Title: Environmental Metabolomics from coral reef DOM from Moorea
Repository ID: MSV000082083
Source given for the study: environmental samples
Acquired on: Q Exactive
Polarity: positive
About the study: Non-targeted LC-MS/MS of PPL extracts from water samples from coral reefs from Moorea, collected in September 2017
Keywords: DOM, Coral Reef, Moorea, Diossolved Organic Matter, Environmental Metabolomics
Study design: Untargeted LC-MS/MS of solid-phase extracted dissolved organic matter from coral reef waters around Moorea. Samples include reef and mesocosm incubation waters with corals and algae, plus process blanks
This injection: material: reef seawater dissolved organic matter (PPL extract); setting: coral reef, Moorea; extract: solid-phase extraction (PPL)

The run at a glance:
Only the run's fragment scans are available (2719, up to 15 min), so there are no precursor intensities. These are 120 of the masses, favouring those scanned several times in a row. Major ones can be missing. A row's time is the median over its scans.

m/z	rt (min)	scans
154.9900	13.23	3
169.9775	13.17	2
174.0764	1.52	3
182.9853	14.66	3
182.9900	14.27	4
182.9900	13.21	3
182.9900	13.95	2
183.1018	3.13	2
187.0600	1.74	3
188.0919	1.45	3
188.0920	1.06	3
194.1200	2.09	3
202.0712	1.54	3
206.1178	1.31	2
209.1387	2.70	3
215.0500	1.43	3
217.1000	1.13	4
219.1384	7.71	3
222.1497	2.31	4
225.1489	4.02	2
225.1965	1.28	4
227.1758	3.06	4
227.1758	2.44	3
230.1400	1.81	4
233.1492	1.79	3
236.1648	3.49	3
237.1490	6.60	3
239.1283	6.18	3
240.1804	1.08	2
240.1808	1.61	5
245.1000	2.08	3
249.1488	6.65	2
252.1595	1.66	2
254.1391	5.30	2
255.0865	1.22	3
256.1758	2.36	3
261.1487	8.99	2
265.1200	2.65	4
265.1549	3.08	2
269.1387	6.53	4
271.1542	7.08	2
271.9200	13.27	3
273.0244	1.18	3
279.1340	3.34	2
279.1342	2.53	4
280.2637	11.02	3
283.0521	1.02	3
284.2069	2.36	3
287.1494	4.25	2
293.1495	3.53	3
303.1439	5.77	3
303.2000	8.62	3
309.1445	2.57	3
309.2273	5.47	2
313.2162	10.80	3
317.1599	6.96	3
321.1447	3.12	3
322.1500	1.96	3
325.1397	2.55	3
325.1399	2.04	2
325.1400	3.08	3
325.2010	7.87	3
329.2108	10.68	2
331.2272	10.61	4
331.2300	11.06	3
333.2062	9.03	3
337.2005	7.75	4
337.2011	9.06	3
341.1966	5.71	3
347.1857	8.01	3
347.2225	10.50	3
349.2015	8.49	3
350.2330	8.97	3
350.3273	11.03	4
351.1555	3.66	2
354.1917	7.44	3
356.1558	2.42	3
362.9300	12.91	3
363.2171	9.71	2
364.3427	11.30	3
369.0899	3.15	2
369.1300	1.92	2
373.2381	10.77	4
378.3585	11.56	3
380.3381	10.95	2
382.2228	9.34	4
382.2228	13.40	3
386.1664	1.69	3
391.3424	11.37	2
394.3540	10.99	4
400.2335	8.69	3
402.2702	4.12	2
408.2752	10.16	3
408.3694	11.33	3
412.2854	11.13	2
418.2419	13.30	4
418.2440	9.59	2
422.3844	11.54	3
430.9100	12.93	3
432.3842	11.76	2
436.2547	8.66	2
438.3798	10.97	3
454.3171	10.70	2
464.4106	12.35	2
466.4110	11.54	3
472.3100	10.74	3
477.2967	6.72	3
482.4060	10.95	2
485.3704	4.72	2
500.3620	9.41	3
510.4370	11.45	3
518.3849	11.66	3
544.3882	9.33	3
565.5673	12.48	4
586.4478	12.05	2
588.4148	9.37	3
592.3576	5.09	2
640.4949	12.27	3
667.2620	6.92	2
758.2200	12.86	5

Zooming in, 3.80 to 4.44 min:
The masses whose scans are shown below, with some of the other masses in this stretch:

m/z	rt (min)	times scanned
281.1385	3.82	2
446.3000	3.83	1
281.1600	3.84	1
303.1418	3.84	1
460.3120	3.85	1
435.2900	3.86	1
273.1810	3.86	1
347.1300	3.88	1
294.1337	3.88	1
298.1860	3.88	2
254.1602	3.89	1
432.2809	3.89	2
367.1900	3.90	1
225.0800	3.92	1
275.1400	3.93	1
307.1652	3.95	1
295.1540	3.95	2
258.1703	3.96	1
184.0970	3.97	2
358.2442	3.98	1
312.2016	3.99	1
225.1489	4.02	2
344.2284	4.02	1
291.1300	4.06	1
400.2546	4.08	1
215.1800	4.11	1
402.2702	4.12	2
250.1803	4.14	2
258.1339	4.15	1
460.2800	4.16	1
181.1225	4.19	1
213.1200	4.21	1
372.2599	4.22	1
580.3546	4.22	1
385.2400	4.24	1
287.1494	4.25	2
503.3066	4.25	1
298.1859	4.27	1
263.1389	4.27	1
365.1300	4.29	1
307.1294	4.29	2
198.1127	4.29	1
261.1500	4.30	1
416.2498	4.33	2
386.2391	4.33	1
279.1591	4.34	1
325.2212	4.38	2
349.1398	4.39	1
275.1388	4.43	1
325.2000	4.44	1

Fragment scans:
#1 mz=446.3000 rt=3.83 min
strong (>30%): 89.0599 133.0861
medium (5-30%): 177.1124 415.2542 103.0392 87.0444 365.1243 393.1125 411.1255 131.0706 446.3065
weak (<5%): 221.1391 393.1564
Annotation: By mass alone: 133.0861 C6H13O3+, 131.0706 C6H11O3+, 103.0392 C4H7O3+, 89.0599 C4H9O2+, 87.0444 C4H7O2+.

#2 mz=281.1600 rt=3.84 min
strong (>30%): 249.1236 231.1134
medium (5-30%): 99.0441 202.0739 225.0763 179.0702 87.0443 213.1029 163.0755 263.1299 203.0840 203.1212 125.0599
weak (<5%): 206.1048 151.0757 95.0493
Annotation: Composition C12H25O7+; not identified further. A better scan would help confirm this. Some main peaks are unassigned, so the spectrum may be mixed.

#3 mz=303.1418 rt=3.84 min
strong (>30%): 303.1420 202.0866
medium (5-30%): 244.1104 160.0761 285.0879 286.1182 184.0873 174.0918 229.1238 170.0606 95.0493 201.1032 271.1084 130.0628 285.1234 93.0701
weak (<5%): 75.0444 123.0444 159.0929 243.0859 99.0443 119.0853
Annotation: Composition C12H24NaO7+; not identified further. This ion alone may not settle the call.

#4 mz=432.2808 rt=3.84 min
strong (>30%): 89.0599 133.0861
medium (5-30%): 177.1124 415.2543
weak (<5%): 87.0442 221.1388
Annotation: [M+NH4]+ of C18H38O10, probably Nonaethylene glycol, OCCOCCOCCOCCOCCOCCOCCOCCOCCO. (p = 0.88).
Possible structures for C18H38O10 [M+NH4]+ (probability):
- Nonaethylene glycol, OCCOCCOCCOCCOCCOCCOCCOCCOCCO 88%
- something else 12%
Peak assignments:
- 87.0442: C4H7O2+
- 89.0599: C4H9O2+ from *CCOCCO
- 133.0861: C6H13O3+ from *CCOCCOCCO
- 177.1124: C8H17O4+ from *CCOCCOCCOCCO
- 221.1388: C10H21O5+ from *CCOCCOCCOCCOCCO
- 415.2543: C18H39O10+ (NH3 lost)

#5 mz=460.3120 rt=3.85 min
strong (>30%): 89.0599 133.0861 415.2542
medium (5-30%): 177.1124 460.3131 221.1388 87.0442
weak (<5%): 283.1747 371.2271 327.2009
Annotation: [M+NH4]+ of C20H42O10; best candidate, uncertain: PEG-10EO, CCOCCOCCOCCOCCOCCOCCOCCOCCOCCO. (p = 0.54).
Possible structures for C20H42O10 [M+NH4]+ (probability):
- PEG-10EO, CCOCCOCCOCCOCCOCCOCCOCCOCCOCCO 54%
- something else 46%
Peak assignments:
- 87.0442: C4H7O2+
- 89.0599: C4H9O2+
- 133.0861: C6H13O3+
- 177.1124: C8H17O4+
- 221.1388: C10H21O5+
- 283.1747: C12H27O7+
- 327.2009: C14H31O8+
- 371.2271: C16H35O9+ (C4H11NO lost)
- 415.2542: C18H39O10+ (C2H7N lost)
- 460.3131: C20H46NO10+ (precursor)

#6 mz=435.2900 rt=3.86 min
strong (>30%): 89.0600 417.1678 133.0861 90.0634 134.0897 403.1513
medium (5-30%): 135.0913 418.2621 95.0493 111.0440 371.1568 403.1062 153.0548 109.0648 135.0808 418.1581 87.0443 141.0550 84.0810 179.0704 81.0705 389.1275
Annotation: By mass alone: 153.0548 C8H9O3+, 141.0550 C7H9O3+, 135.0913 C8H11N2+, 135.0808 C9H11O+, 133.0861 C6H13O3+, 111.0440 C6H7O2+, 109.0648 C7H9O+, 95.0493 C6H7O+, 89.0600 C4H9O2+, 87.0443 C4H7O2+, 84.0810 C5H10N+, 81.0705 C6H9+.

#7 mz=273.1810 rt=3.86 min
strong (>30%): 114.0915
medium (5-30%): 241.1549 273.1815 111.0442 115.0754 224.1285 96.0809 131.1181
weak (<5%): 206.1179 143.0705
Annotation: C13H25N2O4+; most likely C13H24N2O4 as [M+H]+. No structure assigned. (p = 0.99).
Possible structures for C13H24N2O4 [M+H]+ (probability):
- NC(=O)CCCCCNC(=O)CCCCCC(=O)O (in silico) 7%
- COC(=O)CCCCC(=O)NCCCCCC(N)=O (in silico) 5%
- something else 88%
Peak assignments:
- 96.0809: C6H10N+
- 111.0442: C6H7O2+
- 114.0915: C6H12NO+
- 115.0754: C6H11O2+
- 131.1181: C6H15N2O+
- 143.0705: C7H11O3+
- 206.1179: C12H16NO2+
- 224.1285: C12H18NO3+
- 241.1549: C12H21N2O3+ (CH4O lost)
- 273.1815: C13H25N2O4+ (precursor)

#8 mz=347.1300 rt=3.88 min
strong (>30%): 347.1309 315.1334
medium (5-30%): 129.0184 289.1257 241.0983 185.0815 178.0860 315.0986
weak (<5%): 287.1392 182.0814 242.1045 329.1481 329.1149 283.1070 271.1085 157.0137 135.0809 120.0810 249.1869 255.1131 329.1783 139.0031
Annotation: By mass alone: 135.0809 C9H11O+, 129.0184 C5H5O4+, 120.0810 C8H10N+.

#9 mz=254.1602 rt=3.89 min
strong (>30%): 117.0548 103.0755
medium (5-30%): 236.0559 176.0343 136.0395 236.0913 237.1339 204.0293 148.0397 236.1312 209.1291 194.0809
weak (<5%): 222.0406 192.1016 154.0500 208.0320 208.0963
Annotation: C10H24NO6+; most likely C10H20O6 as [M+NH4]+. No structure assigned. A better scan would help confirm this. (p = 0.93).
Possible structures for C10H20O6 [M+NH4]+ (probability):
- methyl 2-[2-[2-(2-methoxyethoxy)ethoxy]ethoxy]acetate, COCCOCCOCCOCC(=O)OC 16%
- 2-[2-(2-methoxyethoxy)ethoxy]ethyl 2-methoxyacetate, COCCOCCOCCOC(=O)COC 8%
- something else 76%
Peak assignments:
- 103.0755: C5H11O2+
- 117.0548: C5H9O3+
- 237.1339: C10H21O6+ (NH3 lost)

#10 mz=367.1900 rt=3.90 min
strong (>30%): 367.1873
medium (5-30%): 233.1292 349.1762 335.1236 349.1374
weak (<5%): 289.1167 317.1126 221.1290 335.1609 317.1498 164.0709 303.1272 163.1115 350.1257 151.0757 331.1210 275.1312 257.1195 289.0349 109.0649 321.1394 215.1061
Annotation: By mass alone: 151.0757 C9H11O2+, 109.0649 C7H9O+.

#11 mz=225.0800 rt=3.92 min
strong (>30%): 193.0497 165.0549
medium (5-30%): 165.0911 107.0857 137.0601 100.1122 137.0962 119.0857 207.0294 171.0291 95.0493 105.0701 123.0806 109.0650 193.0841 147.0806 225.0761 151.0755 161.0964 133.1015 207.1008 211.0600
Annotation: By mass alone: 137.0962 C9H13O+, 133.1015 C10H13+, 123.0806 C8H11O+, 119.0857 C9H11+, 109.0650 C7H9O+, 107.0857 C8H11+, 105.0701 C8H9+, 95.0493 C6H7O+.

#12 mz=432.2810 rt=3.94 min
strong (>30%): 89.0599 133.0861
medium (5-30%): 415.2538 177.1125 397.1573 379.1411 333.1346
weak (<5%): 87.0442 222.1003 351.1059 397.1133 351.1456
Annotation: Likely Nonaethylene glycol, OCCOCCOCCOCCOCCOCCOCCOCCOCCO or a close isomer (C18H38O10, [M+NH4]+). (p = 0.84).
Possible structures for C18H38O10 [M+NH4]+ (probability):
- Nonaethylene glycol, OCCOCCOCCOCCOCCOCCOCCOCCOCCO 46%
- something else 54%
Peak assignments:
- 87.0442: C4H7O2+
- 89.0599: C4H9O2+
- 133.0861: C6H13O3+
- 177.1125: C8H17O4+
- 415.2538: C18H39O10+ (NH3 lost)

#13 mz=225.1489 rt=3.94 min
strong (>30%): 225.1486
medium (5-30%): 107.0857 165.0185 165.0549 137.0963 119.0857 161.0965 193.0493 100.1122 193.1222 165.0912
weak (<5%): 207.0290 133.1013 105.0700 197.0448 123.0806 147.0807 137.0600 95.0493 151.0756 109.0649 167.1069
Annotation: C13H21O3+; most likely C13H20O3 as [M+H]+. No structure assigned. (p = 0.84).
Peak assignments:
- 95.0493: C6H7O+
- 105.0700: C8H9+
- 107.0857: C8H11+
- 109.0649: C7H9O+
- 119.0857: C9H11+
- 123.0806: C8H11O+
- 133.1013: C10H13+ (C3H8O3 lost)
- 137.0600: C8H9O2+ (C5H12O lost)
- 137.0963: C9H13O+ (C4H8O2 lost)
- 147.0807: C10H11O+
- 151.0756: C9H11O2+ (C4H10O lost)
- 161.0965: C11H13O+
- 165.0912: C10H13O2+ (C3H8O lost)
- 167.1069: C10H15O2+ (C3H6O lost)
- 193.1222: C12H17O2+ (CH4O lost)
- 225.1486: C13H21O3+ (precursor)

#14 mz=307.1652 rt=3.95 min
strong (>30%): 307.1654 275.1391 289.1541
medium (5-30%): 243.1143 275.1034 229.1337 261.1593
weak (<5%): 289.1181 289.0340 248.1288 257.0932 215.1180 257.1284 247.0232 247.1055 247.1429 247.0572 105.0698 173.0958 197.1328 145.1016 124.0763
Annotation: Tentative composition C16H23N2O4+. (p = 0.52).
Peak assignments:
- 105.0698: C8H9+
- 124.0763: C7H10NO+
- 145.1016: C11H13+
- 173.0958: C12H13O+
- 197.1328: C15H17+
- 215.1180: C13H15N2O+ (C3H8O3 lost)
- 229.1337: C14H17N2O+ (C2H6O3 lost)
- 248.1288: C14H18NO3+ (C2H5NO lost)
- 257.1284: C15H17N2O2+
- 261.1593: C15H21N2O2+ (CH2O2 lost)
- 275.1391: C15H19N2O3+ (CH4O lost)
- 289.1541: C16H21N2O3+ (H2O lost)
- 307.1654: C16H23N2O4+ (precursor)

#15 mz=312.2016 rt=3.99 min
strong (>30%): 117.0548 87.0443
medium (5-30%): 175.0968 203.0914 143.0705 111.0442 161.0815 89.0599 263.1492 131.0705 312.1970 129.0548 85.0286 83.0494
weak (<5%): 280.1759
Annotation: C13H30NO7+; most likely C13H26O7 as [M+NH4]+. No structure assigned. (p = 0.88).
Peak assignments:
- 83.0494: C5H7O+
- 85.0286: C4H5O2+
- 87.0443: C4H7O2+
- 89.0599: C4H9O2+
- 111.0442: C6H7O2+
- 117.0548: C5H9O3+
- 129.0548: C6H9O3+
- 131.0705: C6H11O3+
- 143.0705: C7H11O3+
- 161.0815: C7H13O4+
- 263.1492: C12H23O6+
- 280.1759: C12H26NO6+ (CH4O lost)

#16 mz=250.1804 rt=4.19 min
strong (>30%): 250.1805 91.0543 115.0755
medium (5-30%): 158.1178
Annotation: C15H24NO2+; most likely C15H24NO2 as [M]+. No structure assigned. (p = 0.76).
Possible structures for C15H24NO2 [M]+ (probability):
- COC(=O)CCCC[N+](C)(C)Cc1ccccc1 (in silico) 8%
- C[N+](C)(CCCCCC(=O)O)Cc1ccccc1 (in silico) 3%
- benzyl-dimethyl-(3-propanoyloxypropyl)azanium, CCC(=O)OCCC[N+](C)(C)Cc1ccccc1 3%
- something else 86%
Peak assignments:
- 91.0543: C7H7+
- 115.0755: C6H11O2+
- 158.1178: C8H16NO2+ (C7H8 lost)
- 250.1805: C15H24NO2+ (precursor)

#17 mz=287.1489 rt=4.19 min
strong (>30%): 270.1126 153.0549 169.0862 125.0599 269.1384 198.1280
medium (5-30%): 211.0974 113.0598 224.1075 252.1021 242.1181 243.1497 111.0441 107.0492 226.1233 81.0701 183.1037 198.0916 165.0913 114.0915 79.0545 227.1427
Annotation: Losses from the precursor: H2O to 269.1384. By mass alone: 153.0549 C8H9O3+, 125.0599 C7H9O2+, 114.0915 C6H12NO+, 113.0598 C6H9O2+, 111.0441 C6H7O2+, 107.0492 C7H7O+, 81.0701 C6H9+, 79.0545 C6H7+.

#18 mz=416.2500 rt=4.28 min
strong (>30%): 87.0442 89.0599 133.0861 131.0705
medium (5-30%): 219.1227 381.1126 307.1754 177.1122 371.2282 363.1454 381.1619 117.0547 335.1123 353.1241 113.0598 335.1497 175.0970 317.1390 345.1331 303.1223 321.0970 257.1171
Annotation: [M+NH4]+ of C17H34O10; best candidate, uncertain: O=C(O)CCOCCOCCOCCOCCOCCOCCOCCO. (p = 0.69).
Possible structures for C17H34O10 [M+NH4]+ (probability):
- O=C(O)CCOCCOCCOCCOCCOCCOCCOCCO 69%
- something else 31%
Peak assignments:
- 87.0442: C4H7O2+
- 89.0599: C4H9O2+
- 113.0598: C6H9O2+
- 117.0547: C5H9O3+
- 131.0705: C6H11O3+
- 133.0861: C6H13O3+
- 175.0970: C8H15O4+
- 177.1122: C8H17O4+
- 219.1227: C10H19O5+
- 307.1754: C14H27O7+
- 371.2282: C16H35O9+ (CH3NO lost)

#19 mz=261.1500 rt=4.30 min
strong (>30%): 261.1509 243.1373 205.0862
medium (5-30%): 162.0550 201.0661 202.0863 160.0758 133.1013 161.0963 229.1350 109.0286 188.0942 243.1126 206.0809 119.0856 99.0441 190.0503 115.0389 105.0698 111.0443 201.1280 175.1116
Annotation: Losses from the precursor: C2H4O2 to 201.1280. By mass alone: 133.1013 C10H13+, 119.0856 C9H11+, 115.0389 C5H7O3+, 111.0443 C6H7O2+, 109.0286 C6H5O2+, 105.0698 C8H9+, 99.0441 C5H7O2+.

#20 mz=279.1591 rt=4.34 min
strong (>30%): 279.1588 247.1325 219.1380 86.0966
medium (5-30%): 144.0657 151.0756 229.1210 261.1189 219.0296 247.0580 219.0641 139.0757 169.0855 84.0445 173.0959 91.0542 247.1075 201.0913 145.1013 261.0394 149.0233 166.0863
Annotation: Candidate ion formulas, none certain: C10H24N4O3P+, score 0.17. Losses from the precursor: CH4O to 247.1325, C2H4O2 to 219.1380. By mass alone: 145.1013 C11H13+, 139.0757 C8H11O2+, 91.0542 C7H7+, 86.0966 C5H12N+, 84.0445 C4H6NO+.

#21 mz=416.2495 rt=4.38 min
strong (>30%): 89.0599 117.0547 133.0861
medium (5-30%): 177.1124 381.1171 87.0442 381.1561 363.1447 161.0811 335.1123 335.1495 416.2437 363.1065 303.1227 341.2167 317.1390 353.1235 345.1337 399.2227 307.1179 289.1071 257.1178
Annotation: [M+NH4]+ of C17H34O10; a weak lead is COC(=O)COCCOCCOCCOCCOCCOCCOCCO or something close to it. (p = 0.52).
Possible structures for C17H34O10 [M+NH4]+ (probability):
- COC(=O)COCCOCCOCCOCCOCCOCCOCCO 38%
- something else 62%
Peak assignments:
- 87.0442: C4H7O2+
- 89.0599: C4H9O2+
- 117.0547: C5H9O3+
- 133.0861: C6H13O3+
- 161.0811: C7H13O4+
- 177.1124: C8H17O4+
- 341.2167: C15H33O8+ (C2H5NO2 lost)
- 399.2227: C17H35O10+ (NH3 lost)

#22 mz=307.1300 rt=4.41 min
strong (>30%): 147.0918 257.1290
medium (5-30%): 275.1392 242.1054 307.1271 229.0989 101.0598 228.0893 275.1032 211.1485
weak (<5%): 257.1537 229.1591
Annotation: Candidate ion formulas, none certain: C15H19N2O5+, score 0.12. By mass alone: 147.0918 C9H11N2+, 101.0598 C5H9O2+.

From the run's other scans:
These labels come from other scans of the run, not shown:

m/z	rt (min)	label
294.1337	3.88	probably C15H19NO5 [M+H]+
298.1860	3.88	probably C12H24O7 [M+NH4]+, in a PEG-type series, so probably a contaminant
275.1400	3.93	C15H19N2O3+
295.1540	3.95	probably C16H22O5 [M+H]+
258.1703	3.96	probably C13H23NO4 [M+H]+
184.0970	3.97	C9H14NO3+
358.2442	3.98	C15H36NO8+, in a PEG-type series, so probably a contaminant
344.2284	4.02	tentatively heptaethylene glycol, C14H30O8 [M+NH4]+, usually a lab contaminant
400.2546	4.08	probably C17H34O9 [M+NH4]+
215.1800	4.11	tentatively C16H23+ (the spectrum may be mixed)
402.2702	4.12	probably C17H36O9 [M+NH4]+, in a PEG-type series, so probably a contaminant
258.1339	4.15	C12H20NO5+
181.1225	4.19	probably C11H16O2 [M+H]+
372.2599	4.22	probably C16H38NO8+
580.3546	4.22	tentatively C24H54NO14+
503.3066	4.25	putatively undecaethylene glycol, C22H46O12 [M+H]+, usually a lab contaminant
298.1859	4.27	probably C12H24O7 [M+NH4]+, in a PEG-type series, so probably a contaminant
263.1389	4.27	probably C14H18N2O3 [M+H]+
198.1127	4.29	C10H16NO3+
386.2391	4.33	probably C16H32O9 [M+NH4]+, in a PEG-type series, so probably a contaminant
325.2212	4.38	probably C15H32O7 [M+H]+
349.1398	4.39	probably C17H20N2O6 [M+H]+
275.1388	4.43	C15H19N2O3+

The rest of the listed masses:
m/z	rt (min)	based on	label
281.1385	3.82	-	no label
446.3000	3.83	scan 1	no label
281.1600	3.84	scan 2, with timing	probably [M+H]+ of the molecule that gives 298.1860 (C12H24O7), in a PEG-type series, so probably a contaminant
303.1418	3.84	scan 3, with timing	probably [M+Na]+ of the molecule that gives 298.1860 (C12H24O7), in a PEG-type series, so probably a contaminant
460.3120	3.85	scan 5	tentatively PEG-10EO, C20H42O10 [M+NH4]+, usually a lab contaminant
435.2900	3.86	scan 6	no label
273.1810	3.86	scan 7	probably C13H24N2O4 [M+H]+
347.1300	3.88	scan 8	no label
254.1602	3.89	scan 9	probably C10H20O6 [M+NH4]+, in a PEG-type series, so probably a contaminant
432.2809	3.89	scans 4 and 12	likely Nonaethylene glycol, C18H38O10 [M+NH4]+, usually a lab contaminant
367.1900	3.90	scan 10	no label
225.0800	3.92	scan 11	no label
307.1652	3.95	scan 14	tentatively C16H23N2O4+
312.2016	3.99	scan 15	probably C13H26O7 [M+NH4]+
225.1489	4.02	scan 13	probably C13H20O3 [M+H]+
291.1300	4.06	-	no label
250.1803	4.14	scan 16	probably C15H24NO2 [M]+
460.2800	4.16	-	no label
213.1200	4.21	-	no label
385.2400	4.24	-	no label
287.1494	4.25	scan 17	no label
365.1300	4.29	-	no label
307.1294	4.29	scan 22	no label
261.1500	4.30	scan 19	no label
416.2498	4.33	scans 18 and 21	tentatively O=C(O)CCOCCOCCOCCOCCOCCOCCOCCO, C17H34O10 [M+NH4]+, usually a lab contaminant
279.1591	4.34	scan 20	no label
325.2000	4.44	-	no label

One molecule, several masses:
- At 3.88 min, 3 masses probably come from one molecule, C12H24O7, in a PEG-type series, so probably a contaminant: 298.1860 [M+NH4]+, 281.1600 [M+H]+ and 303.1418 [M+Na]+.